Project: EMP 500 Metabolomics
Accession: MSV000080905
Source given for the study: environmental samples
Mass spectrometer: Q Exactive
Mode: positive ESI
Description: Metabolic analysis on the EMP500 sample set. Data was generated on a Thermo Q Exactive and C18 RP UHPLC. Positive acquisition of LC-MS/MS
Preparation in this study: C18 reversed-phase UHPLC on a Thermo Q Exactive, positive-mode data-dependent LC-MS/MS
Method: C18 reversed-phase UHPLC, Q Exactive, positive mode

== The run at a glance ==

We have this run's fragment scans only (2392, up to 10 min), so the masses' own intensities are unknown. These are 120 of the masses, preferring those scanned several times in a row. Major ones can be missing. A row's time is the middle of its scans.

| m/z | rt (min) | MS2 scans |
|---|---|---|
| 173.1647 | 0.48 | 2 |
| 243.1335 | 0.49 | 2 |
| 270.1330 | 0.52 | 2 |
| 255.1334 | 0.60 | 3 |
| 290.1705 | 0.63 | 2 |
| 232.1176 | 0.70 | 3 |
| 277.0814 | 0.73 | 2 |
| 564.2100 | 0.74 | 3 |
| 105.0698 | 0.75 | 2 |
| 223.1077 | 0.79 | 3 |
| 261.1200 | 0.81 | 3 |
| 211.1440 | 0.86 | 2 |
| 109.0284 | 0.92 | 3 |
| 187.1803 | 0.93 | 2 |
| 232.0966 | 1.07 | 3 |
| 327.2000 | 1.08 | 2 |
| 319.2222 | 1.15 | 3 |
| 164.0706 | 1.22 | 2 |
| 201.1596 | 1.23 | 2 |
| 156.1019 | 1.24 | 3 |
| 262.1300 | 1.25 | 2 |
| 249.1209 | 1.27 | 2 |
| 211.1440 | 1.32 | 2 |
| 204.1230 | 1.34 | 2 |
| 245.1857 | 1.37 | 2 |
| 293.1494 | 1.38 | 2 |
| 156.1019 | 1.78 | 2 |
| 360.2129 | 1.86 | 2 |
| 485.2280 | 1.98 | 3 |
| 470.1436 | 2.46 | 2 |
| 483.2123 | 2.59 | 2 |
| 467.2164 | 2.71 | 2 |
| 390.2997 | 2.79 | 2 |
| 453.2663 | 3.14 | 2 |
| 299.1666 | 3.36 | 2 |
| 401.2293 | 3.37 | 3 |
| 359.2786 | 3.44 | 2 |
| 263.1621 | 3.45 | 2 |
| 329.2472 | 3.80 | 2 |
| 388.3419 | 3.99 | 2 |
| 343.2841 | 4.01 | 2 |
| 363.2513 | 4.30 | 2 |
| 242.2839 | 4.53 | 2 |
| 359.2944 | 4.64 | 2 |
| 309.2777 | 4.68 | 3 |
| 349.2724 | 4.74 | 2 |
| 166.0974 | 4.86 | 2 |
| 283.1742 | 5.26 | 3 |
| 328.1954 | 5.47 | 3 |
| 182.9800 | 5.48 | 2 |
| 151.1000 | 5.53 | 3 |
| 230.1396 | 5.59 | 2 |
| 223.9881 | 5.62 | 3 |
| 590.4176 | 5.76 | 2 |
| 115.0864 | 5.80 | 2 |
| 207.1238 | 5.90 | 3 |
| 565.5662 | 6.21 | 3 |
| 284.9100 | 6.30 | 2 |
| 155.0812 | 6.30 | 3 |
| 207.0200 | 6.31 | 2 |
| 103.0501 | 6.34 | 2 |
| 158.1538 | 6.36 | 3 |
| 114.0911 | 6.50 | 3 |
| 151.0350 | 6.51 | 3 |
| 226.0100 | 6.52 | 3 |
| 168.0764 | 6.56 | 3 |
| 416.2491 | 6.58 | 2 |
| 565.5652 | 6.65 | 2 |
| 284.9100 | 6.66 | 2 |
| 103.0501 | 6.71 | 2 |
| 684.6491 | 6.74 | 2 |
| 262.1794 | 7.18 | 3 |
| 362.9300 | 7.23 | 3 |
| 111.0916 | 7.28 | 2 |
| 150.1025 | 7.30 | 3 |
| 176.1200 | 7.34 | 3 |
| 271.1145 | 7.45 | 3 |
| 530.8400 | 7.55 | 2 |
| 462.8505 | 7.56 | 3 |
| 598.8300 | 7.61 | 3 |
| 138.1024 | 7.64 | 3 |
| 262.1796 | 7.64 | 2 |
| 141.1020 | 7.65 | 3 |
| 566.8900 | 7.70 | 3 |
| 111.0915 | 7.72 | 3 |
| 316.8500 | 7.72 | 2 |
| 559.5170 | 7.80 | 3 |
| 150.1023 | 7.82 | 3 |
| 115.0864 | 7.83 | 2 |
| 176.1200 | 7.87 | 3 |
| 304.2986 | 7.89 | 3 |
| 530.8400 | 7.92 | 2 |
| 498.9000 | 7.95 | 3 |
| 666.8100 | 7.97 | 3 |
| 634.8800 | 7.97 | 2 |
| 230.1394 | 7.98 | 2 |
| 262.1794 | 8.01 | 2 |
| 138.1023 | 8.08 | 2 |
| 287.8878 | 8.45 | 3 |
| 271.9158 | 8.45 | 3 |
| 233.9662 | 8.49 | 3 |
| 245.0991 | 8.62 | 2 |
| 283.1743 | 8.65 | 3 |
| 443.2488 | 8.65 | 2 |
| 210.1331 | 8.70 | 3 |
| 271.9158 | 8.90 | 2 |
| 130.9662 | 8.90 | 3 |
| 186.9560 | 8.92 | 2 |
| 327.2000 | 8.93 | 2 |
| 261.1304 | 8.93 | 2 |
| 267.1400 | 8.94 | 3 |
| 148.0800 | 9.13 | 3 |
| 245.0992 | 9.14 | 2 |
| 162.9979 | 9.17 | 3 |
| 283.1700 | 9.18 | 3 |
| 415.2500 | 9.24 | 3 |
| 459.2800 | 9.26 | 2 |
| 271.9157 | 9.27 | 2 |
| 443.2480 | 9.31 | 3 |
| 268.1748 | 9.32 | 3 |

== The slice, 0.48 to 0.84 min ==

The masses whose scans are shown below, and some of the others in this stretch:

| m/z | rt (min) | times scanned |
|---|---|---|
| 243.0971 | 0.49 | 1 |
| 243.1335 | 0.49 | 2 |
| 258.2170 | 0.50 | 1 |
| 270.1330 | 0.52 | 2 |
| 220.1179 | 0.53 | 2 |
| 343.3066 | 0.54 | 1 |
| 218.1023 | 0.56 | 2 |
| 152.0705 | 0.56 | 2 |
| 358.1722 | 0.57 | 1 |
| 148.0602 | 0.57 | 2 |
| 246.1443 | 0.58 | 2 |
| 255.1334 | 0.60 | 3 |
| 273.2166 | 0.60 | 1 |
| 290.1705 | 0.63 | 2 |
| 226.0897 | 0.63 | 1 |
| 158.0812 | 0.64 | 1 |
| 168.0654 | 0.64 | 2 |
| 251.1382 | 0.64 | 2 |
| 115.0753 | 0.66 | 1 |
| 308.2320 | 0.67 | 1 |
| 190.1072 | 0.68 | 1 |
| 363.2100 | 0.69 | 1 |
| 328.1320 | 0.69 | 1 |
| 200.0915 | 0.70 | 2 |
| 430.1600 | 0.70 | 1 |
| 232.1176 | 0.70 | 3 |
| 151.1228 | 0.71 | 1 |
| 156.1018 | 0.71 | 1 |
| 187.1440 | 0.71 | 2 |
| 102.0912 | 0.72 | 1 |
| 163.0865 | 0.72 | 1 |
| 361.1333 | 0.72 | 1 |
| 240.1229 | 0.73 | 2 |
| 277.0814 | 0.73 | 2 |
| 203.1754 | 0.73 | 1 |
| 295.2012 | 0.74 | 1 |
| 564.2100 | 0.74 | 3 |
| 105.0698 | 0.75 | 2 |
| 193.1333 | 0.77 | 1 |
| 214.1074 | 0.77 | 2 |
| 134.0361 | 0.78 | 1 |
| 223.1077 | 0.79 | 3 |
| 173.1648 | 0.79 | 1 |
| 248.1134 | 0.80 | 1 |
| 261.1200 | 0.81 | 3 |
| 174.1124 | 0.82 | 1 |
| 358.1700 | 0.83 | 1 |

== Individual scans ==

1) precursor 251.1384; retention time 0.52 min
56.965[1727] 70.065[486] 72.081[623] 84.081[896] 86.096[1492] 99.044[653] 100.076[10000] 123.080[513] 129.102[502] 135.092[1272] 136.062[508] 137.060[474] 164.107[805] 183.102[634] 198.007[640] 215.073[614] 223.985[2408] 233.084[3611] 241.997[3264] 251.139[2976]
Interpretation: C13H19N2O3+; most likely C13H18N2O3 as [M+H]+. No structure assigned.
Peak formulas, by exact mass: m/z 70.065 C4H8N+ | m/z 72.081 C4H10N+ | m/z 84.081 C5H10N+ | m/z 86.096 C5H12N+ | m/z 99.044 C5H7O2+ | m/z 100.076 C5H10NO+ | m/z 123.080 C8H11O+ | m/z 129.102 C6H13N2O+ | m/z 135.092 C8H11N2+ | m/z 137.060 C8H9O2+ | m/z 164.107 C10H14NO+ loss of C3H5NO2 | m/z 183.102 C10H15O3+ loss of C3H4N2 | m/z 251.139 C13H19N2O3+ (precursor)
Possible structures for C13H18N2O3 [M+H]+ (probability): N-(3-methoxyphenyl)-2-morpholin-4-ylacetamide, COc1cccc(NC(=O)CN2CCOCC2)c1: 0.19 | N-(4-methoxyphenyl)-2-morpholin-4-ylacetamide, COc1ccc(NC(=O)CN2CCOCC2)cc1: 0.11 | N-[4-(hydroxymethyl)phenyl]-2-morpholin-4-ylacetamide, O=C(CN1CCOCC1)Nc1ccc(CO)cc1: 0.06 | N-(2-methoxyphenyl)-2-morpholin-4-ylacetamide, COc1ccccc1NC(=O)CN1CCOCC1: 0.05 | Nc1ccc(OCC(=O)CN2CCOCC2)cc1 (in silico): 0.04 | other: 0.55

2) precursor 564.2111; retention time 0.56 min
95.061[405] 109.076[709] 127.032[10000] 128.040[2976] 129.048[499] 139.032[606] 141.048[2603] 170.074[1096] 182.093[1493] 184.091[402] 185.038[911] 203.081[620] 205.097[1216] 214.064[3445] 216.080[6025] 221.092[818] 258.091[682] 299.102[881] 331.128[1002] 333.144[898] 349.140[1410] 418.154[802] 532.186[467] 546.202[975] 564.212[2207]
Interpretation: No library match. Candidate ion formulas, none certain: C25H34N5O8S+, score 0.15. Fragments with one fitting formula: 109.076 C6H9N2+.

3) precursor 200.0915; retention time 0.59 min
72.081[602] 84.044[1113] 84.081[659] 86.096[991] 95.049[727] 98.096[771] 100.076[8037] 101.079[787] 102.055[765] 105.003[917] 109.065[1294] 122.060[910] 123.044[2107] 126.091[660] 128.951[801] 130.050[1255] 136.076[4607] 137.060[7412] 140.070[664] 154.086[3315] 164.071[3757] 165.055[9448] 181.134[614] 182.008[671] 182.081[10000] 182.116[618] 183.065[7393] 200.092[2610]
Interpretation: Composition C9H14NO4+; not identified further.
Peak formulas, by exact mass: m/z 72.081 C4H10N+ | m/z 84.044 C4H6NO+ | m/z 84.081 C5H10N+ | m/z 86.096 C5H12N+ | m/z 95.049 C6H7O+ | m/z 98.096 C6H12N+ | m/z 100.076 C5H10NO+ | m/z 102.055 C4H8NO2+ loss of C5H6O2 | m/z 109.065 C7H9O+ loss of C2H5NO3 | m/z 122.060 C7H8NO+ loss of C2H6O3 | m/z 123.044 C7H7O2+ loss of C2H7NO2 | m/z 126.091 C7H12NO+ loss of C2H2O3 | m/z 130.050 C5H8NO3+ loss of C4H6O | m/z 136.076 C8H10NO+ loss of CH2O2 + H2O | m/z 137.060 C8H9O2+ loss of CH5NO2 | m/z 140.070 C7H10NO2+ loss of C2H4O2 | m/z 154.086 C8H12NO2+ loss of CH2O2 | m/z 164.071 C9H10NO2+ loss of 2 H2O | m/z 165.055 C9H9O3+ loss of H2O + NH3 | m/z 182.081 C9H12NO3+ loss of H2O | m/z 183.065 C9H11O4+ loss of NH3 | m/z 200.092 C9H14NO4+ (precursor)

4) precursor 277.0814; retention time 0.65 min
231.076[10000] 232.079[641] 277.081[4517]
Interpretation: C13H13N2O5+; most likely C13H12N2O5 as [M+H]+. No structure assigned.
Peak formulas, by exact mass: m/z 231.076 C12H11N2O3+ loss of CH2O2 | m/z 277.081 C13H13N2O5+ (precursor)

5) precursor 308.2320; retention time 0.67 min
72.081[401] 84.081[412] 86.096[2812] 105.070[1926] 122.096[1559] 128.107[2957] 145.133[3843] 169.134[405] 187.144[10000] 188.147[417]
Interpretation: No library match. Candidate ion formulas, none certain: C17H30N3O2+, score 0.20. Fragments with one fitting formula: 145.133 C7H17N2O+, 128.107 C7H14NO+, 122.096 C8H12N+, 105.070 C8H9+, 86.096 C5H12N+. Commonly read as 86.096 (leucine or isoleucine immonium), though other structures fit.

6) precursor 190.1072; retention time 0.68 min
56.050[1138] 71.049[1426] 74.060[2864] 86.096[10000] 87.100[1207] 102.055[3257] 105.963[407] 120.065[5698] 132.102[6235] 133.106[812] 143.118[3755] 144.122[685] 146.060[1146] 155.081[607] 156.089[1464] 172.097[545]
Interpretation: Composition C8H16NO4+; not identified further. Class: Carboxylic acids and derivatives.
Peak formulas, by exact mass: m/z 56.050 C3H6N+ | m/z 71.049 C4H7O+ | m/z 74.060 C3H8NO+ | m/z 86.096 C5H12N+ | m/z 102.055 C4H8NO2+ loss of C4H8O2 | m/z 120.065 C4H10NO3+ loss of C4H6O | m/z 132.102 C6H14NO2+ loss of C2H2O2 | m/z 172.097 C8H14NO3+ loss of H2O

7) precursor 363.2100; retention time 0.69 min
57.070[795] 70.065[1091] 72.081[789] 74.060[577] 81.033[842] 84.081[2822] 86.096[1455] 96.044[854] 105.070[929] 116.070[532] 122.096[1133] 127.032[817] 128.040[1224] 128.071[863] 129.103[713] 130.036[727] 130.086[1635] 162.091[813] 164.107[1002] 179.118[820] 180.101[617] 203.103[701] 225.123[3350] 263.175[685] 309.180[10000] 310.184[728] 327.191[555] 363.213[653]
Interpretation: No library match. No confident formula. Mass differences fit 3 H2O to 309.180. Fragments with one fitting formula: 164.107 C10H14NO+, 130.086 C6H12NO2+, 129.103 C6H13N2O+, 128.071 C6H10NO2+, 122.096 C8H12N+, 116.070 C5H10NO2+, 105.070 C8H9+, 96.044 C5H6NO+, 86.096 C5H12N+, 84.081 C5H10N+, 81.033 C5H5O+, 74.060 C3H8NO+, 72.081 C4H10N+, 70.065 C4H8N+, 57.070 C4H9+. Commonly read as 84.081 (lysine or pipecolate immonium), though other structures fit.

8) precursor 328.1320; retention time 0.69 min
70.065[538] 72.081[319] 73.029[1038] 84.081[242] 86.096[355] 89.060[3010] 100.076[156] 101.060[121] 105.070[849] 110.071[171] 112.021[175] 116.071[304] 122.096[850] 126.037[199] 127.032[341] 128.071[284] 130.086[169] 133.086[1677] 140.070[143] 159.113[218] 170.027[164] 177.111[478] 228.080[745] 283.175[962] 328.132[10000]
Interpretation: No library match. Candidate ion formulas, none certain: C14H22N3O4S+, score 0.43. Fragments with one fitting formula: 133.086 C6H13O3+, 130.086 C6H12NO2+, 128.071 C6H10NO2+, 122.096 C8H12N+, 116.071 C5H10NO2+, 110.071 C5H8N3+, 105.070 C8H9+, 100.076 C5H10NO+, 89.060 C4H9O2+, 86.096 C5H12N+, 84.081 C5H10N+, 73.029 C3H5O2+, 72.081 C4H10N+, 70.065 C4H8N+. Commonly read as 133.086 (polyethylene glycol unit), 89.060 (polyethylene glycol unit), 70.065 (proline immonium), though other structures fit.

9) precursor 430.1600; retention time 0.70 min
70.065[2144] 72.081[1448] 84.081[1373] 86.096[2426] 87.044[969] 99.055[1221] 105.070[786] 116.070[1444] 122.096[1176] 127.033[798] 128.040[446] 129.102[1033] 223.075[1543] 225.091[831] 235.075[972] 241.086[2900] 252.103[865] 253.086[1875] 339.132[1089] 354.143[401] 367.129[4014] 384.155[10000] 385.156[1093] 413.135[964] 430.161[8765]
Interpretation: C21H24N3O7+; most likely C21H23N3O7 as [M+H]+. No structure assigned. Class: Carboxylic acids and derivatives.
Peak formulas, by exact mass: m/z 70.065 C4H8N+ | m/z 72.081 C4H10N+ | m/z 84.081 C5H10N+ | m/z 86.096 C5H12N+ | m/z 87.044 C4H7O2+ | m/z 99.055 C4H7N2O+ | m/z 105.070 C8H9+ | m/z 116.070 C5H10NO2+ | m/z 122.096 C8H12N+ | m/z 129.102 C6H13N2O+ | m/z 223.075 C15H11O2+ | m/z 225.091 C15H13O2+ | m/z 235.075 C16H11O2+ | m/z 241.086 C15H13O3+ | m/z 252.103 C16H14NO2+ | m/z 253.086 C16H13O3+ | m/z 339.132 C16H21NO7+• | m/z 354.143 C19H20N3O4+ loss of C2H4O3 | m/z 367.129 C20H19N2O5+ loss of CH5NO2 | m/z 384.155 C20H22N3O5+ loss of CH2O2 | m/z 413.135 C21H21N2O7+ loss of NH3 | m/z 430.161 C21H24N3O7+ (precursor)

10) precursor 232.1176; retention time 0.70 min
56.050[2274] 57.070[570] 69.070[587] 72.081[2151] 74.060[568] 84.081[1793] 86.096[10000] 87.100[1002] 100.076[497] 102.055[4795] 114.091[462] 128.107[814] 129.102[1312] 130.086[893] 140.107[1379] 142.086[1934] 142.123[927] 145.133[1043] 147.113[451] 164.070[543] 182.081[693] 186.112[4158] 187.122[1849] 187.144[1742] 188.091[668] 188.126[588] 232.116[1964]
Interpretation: C10H18NO5+; most likely C10H17NO5 as [M+H]+. No structure assigned. Class: Carboxylic acids and derivatives.
Peak formulas, by exact mass: m/z 56.050 C3H6N+ | m/z 57.070 C4H9+ | m/z 69.070 C5H9+ | m/z 72.081 C4H10N+ | m/z 74.060 C3H8NO+ | m/z 84.081 C5H10N+ | m/z 86.096 C5H12N+ | m/z 100.076 C5H10NO+ | m/z 102.055 C4H8NO2+ | m/z 114.091 C6H12NO+ | m/z 128.107 C7H14NO+ | m/z 130.086 C6H12NO2+ | m/z 140.107 C8H14NO+ loss of C2H4O4 | m/z 142.086 C7H12NO2+ loss of C3H6O3 | m/z 142.123 C8H16NO+ loss of C2H2O4 | m/z 164.070 C9H10NO2+ | m/z 182.081 C9H12NO3+ | m/z 186.112 C9H16NO3+ loss of CH2O2 | m/z 188.091 C8H14NO4+ loss of C2H4O | m/z 232.116 C10H18NO5+ (precursor)
Possible structures for C10H17NO5 [M+H]+ (probability): CCC(C)C(=O)C(=O)NC(C(=O)O)C(C)O (in silico): 0.09 | CC(C)CC(=O)C(=O)NC(C(=O)O)C(C)O (in silico): 0.03 | other: 0.88

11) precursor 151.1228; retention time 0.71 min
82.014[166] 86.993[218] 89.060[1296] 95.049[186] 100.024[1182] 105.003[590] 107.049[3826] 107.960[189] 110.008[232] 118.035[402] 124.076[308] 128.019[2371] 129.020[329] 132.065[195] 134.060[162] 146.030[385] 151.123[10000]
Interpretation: Best ion formula, uncertain: C9H15N2+. Another ion of the same compound would help confirm this.

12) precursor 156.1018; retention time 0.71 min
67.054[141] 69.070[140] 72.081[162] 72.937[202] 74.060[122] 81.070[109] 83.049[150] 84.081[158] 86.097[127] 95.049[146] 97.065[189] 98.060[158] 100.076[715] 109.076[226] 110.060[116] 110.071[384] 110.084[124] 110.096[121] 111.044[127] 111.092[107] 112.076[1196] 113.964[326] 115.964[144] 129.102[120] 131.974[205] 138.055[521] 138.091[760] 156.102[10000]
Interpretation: Composition C8H14NO2+; not identified further.
Peak formulas, by exact mass: m/z 67.054 C5H7+ loss of C3H7NO2 | m/z 69.070 C5H9+ loss of C3H5NO2 | m/z 72.081 C4H10N+ loss of C4H4O2 | m/z 74.060 C3H8NO+ loss of C5H6O | m/z 81.070 C6H9+ loss of C2H5NO2 | m/z 83.049 C5H7O+ loss of C3H7NO | m/z 84.081 C5H10N+ loss of C3H4O2 | m/z 86.097 C5H12N+ loss of C3H2O2 | m/z 95.049 C6H7O+ loss of C2H7NO | m/z 97.065 C6H9O+ loss of C2H5NO | m/z 98.060 C5H8NO+ loss of C3H6O | m/z 100.076 C5H10NO+ loss of C3H4O | m/z 110.060 C6H8NO+ loss of C2H6O | m/z 110.096 C7H12N+ loss of CH2O2 | m/z 111.044 C6H7O2+ loss of C2H7N | m/z 112.076 C6H10NO+ loss of C2H4O | m/z 138.091 C8H12NO+ loss of H2O | m/z 156.102 C8H14NO2+ (precursor)

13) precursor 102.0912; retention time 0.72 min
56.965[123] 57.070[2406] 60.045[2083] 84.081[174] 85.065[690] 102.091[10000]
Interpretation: Composition C5H12NO+; not identified further.
Peak formulas, by exact mass: m/z 57.070 C4H9+ loss of CH3NO | m/z 60.045 C2H6NO+ loss of C3H6 | m/z 84.081 C5H10N+ loss of H2O | m/z 85.065 C5H9O+ loss of NH3 | m/z 102.091 C5H12NO+ (precursor)

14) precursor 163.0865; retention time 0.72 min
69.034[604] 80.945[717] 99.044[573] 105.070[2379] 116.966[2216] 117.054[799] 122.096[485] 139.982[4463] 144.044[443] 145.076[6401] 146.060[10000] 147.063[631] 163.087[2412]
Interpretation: Composition C9H11N2O+; not identified further.
Peak formulas, by exact mass: m/z 69.034 C4H5O+ loss of C5H6N2 | m/z 105.070 C8H9+ loss of CH2N2O | m/z 145.076 C9H9N2+ loss of H2O | m/z 146.060 C9H8NO+ loss of NH3 | m/z 163.087 C9H11N2O+ (precursor)

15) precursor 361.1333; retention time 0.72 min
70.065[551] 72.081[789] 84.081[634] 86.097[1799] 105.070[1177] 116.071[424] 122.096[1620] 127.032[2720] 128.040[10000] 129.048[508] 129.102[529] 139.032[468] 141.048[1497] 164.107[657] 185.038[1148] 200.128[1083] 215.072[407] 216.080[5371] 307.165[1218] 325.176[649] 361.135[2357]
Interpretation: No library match. Candidate ion formulas, none certain: C17H21N4O3S+, score 0.09. Fragments with one fitting formula: 164.107 C10H14NO+, 122.096 C8H12N+, 105.070 C8H9+, 86.097 C5H12N+, 84.081 C5H10N+, 72.081 C4H10N+, 70.065 C4H8N+. Commonly read as 86.097 (leucine or isoleucine immonium), though other structures fit.

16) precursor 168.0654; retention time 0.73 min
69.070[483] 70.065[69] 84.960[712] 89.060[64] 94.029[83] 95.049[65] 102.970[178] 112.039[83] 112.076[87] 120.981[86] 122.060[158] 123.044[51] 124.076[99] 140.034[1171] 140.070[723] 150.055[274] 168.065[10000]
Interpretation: Composition C8H10NO3+; not identified further.
Peak formulas, by exact mass: m/z 69.070 C5H9+ loss of C3HNO3 | m/z 70.065 C4H8N+ loss of C4H2O3 | m/z 94.029 C5H4NO+ loss of C3H6O2 | m/z 95.049 C6H7O+ loss of C2H3NO2 | m/z 112.039 C5H6NO2+ loss of C3H4O | m/z 112.076 C6H10NO+ loss of C2O2 | m/z 122.060 C7H8NO+ loss of CH2O2 | m/z 123.044 C7H7O2+ loss of CH3NO | m/z 124.076 C7H10NO+ loss of CO2 | m/z 140.034 C6H6NO3+ loss of C2H4 | m/z 140.070 C7H10NO2+ loss of CO | m/z 150.055 C8H8NO2+ loss of H2O | m/z 168.065 C8H10NO3+ (precursor)

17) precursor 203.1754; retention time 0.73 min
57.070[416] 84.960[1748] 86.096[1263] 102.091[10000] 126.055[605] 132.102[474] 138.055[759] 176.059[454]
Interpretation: Best ion formula, uncertain: C10H23N2O2+. Class: Carboxylic acids and derivatives.
Peak formulas, by exact mass: m/z 57.070 C4H9+ | m/z 86.096 C5H12N+ | m/z 102.091 C5H12NO+ | m/z 132.102 C6H14NO2+ loss of C4H9N

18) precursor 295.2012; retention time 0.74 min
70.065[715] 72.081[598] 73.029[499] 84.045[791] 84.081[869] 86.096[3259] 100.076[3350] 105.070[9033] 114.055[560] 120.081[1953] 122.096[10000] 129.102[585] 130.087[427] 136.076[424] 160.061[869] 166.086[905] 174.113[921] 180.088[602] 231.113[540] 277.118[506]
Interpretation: Best ion formula, uncertain: C16H27N2O3+.
Peak formulas, by exact mass: m/z 70.065 C4H8N+ | m/z 72.081 C4H10N+ | m/z 73.029 C3H5O2+ | m/z 84.045 C4H6NO+ | m/z 84.081 C5H10N+ | m/z 86.096 C5H12N+ | m/z 100.076 C5H10NO+ | m/z 105.070 C8H9+ | m/z 114.055 C5H8NO2+ | m/z 120.081 C8H10N+ | m/z 122.096 C8H12N+ | m/z 129.102 C6H13N2O+ | m/z 130.087 C6H12NO2+ | m/z 136.076 C8H10NO+ | m/z 166.086 C9H12NO2+ | m/z 174.113 C8H16NO3+

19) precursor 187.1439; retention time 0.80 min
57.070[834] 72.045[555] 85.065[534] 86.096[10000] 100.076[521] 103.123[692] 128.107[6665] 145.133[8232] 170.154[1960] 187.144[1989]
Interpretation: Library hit: N-(5-acetamidopentyl)acetamide; C9H18N2O2; [M+H]+; CC(=O)NCCCCCNC(C)=O. (Organic acids and derivatives > Carboxylic acids and derivatives).
Peak formulas, by exact mass: m/z 72.045 C3H6NO+ | m/z 86.096 C5H12N+ | m/z 103.123 C5H15N2+ loss of C4H4O2 | m/z 128.107 C7H14NO+ loss of C2H5NO | m/z 145.133 C7H17N2O+ loss of C2H2O | m/z 187.144 C9H19N2O2+ (precursor)

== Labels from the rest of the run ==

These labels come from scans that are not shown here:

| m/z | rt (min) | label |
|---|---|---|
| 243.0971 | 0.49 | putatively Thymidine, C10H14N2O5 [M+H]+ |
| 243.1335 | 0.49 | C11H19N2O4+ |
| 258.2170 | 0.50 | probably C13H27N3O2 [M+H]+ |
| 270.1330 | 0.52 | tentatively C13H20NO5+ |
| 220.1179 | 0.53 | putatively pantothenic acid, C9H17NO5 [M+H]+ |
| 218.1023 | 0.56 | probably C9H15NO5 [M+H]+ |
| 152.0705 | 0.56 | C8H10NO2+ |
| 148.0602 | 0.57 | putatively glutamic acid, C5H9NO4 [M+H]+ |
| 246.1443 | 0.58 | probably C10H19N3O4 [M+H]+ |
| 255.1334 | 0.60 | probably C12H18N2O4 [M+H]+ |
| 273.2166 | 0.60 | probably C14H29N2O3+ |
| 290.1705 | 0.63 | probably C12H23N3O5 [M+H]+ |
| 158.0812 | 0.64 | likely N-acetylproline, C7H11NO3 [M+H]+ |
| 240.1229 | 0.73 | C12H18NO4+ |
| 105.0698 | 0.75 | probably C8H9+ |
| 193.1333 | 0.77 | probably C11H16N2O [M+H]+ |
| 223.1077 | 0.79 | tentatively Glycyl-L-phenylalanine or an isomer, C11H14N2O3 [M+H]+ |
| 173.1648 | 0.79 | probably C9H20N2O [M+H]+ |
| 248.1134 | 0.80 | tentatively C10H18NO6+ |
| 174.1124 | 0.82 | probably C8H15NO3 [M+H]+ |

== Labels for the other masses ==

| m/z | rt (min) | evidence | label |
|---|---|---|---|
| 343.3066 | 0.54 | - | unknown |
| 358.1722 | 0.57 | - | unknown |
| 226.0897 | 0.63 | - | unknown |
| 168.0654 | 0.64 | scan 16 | C8H10NO3+ |
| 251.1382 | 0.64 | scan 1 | probably C13H18N2O3 [M+H]+ |
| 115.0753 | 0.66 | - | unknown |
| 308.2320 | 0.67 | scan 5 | unknown |
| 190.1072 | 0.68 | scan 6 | C8H16NO4+ |
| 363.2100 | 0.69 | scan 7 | unknown |
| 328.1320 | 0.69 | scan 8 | unknown |
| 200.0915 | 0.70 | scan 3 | C9H14NO4+ |
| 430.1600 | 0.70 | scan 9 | probably C21H23N3O7 [M+H]+ |
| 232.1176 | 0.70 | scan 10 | probably C10H17NO5 [M+H]+ |
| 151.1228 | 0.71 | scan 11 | tentatively C9H15N2+ |
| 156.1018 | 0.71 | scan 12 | C8H14NO2+ |
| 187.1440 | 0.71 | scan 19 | putatively N-(5-acetamidopentyl)acetamide, C9H18N2O2 [M+H]+ |
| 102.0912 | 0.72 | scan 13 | C5H12NO+ |
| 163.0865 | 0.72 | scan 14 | C9H11N2O+ |
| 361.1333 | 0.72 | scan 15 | unknown |
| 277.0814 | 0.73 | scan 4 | probably C13H12N2O5 [M+H]+ |
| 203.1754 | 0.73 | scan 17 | tentatively C10H23N2O2+ |
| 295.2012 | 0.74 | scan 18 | tentatively C16H27N2O3+ |
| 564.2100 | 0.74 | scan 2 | unknown |
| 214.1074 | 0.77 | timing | probably [M+H-H2O]+ of the molecule that gives 232.1176 (C10H17NO5) |
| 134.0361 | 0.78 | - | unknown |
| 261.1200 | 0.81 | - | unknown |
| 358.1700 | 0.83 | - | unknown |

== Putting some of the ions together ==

- At 0.70 min, 2 masses probably come from one molecule, C10H17NO5: 232.1176 [M+H]+ and 214.1074 [M+H-H2O]+.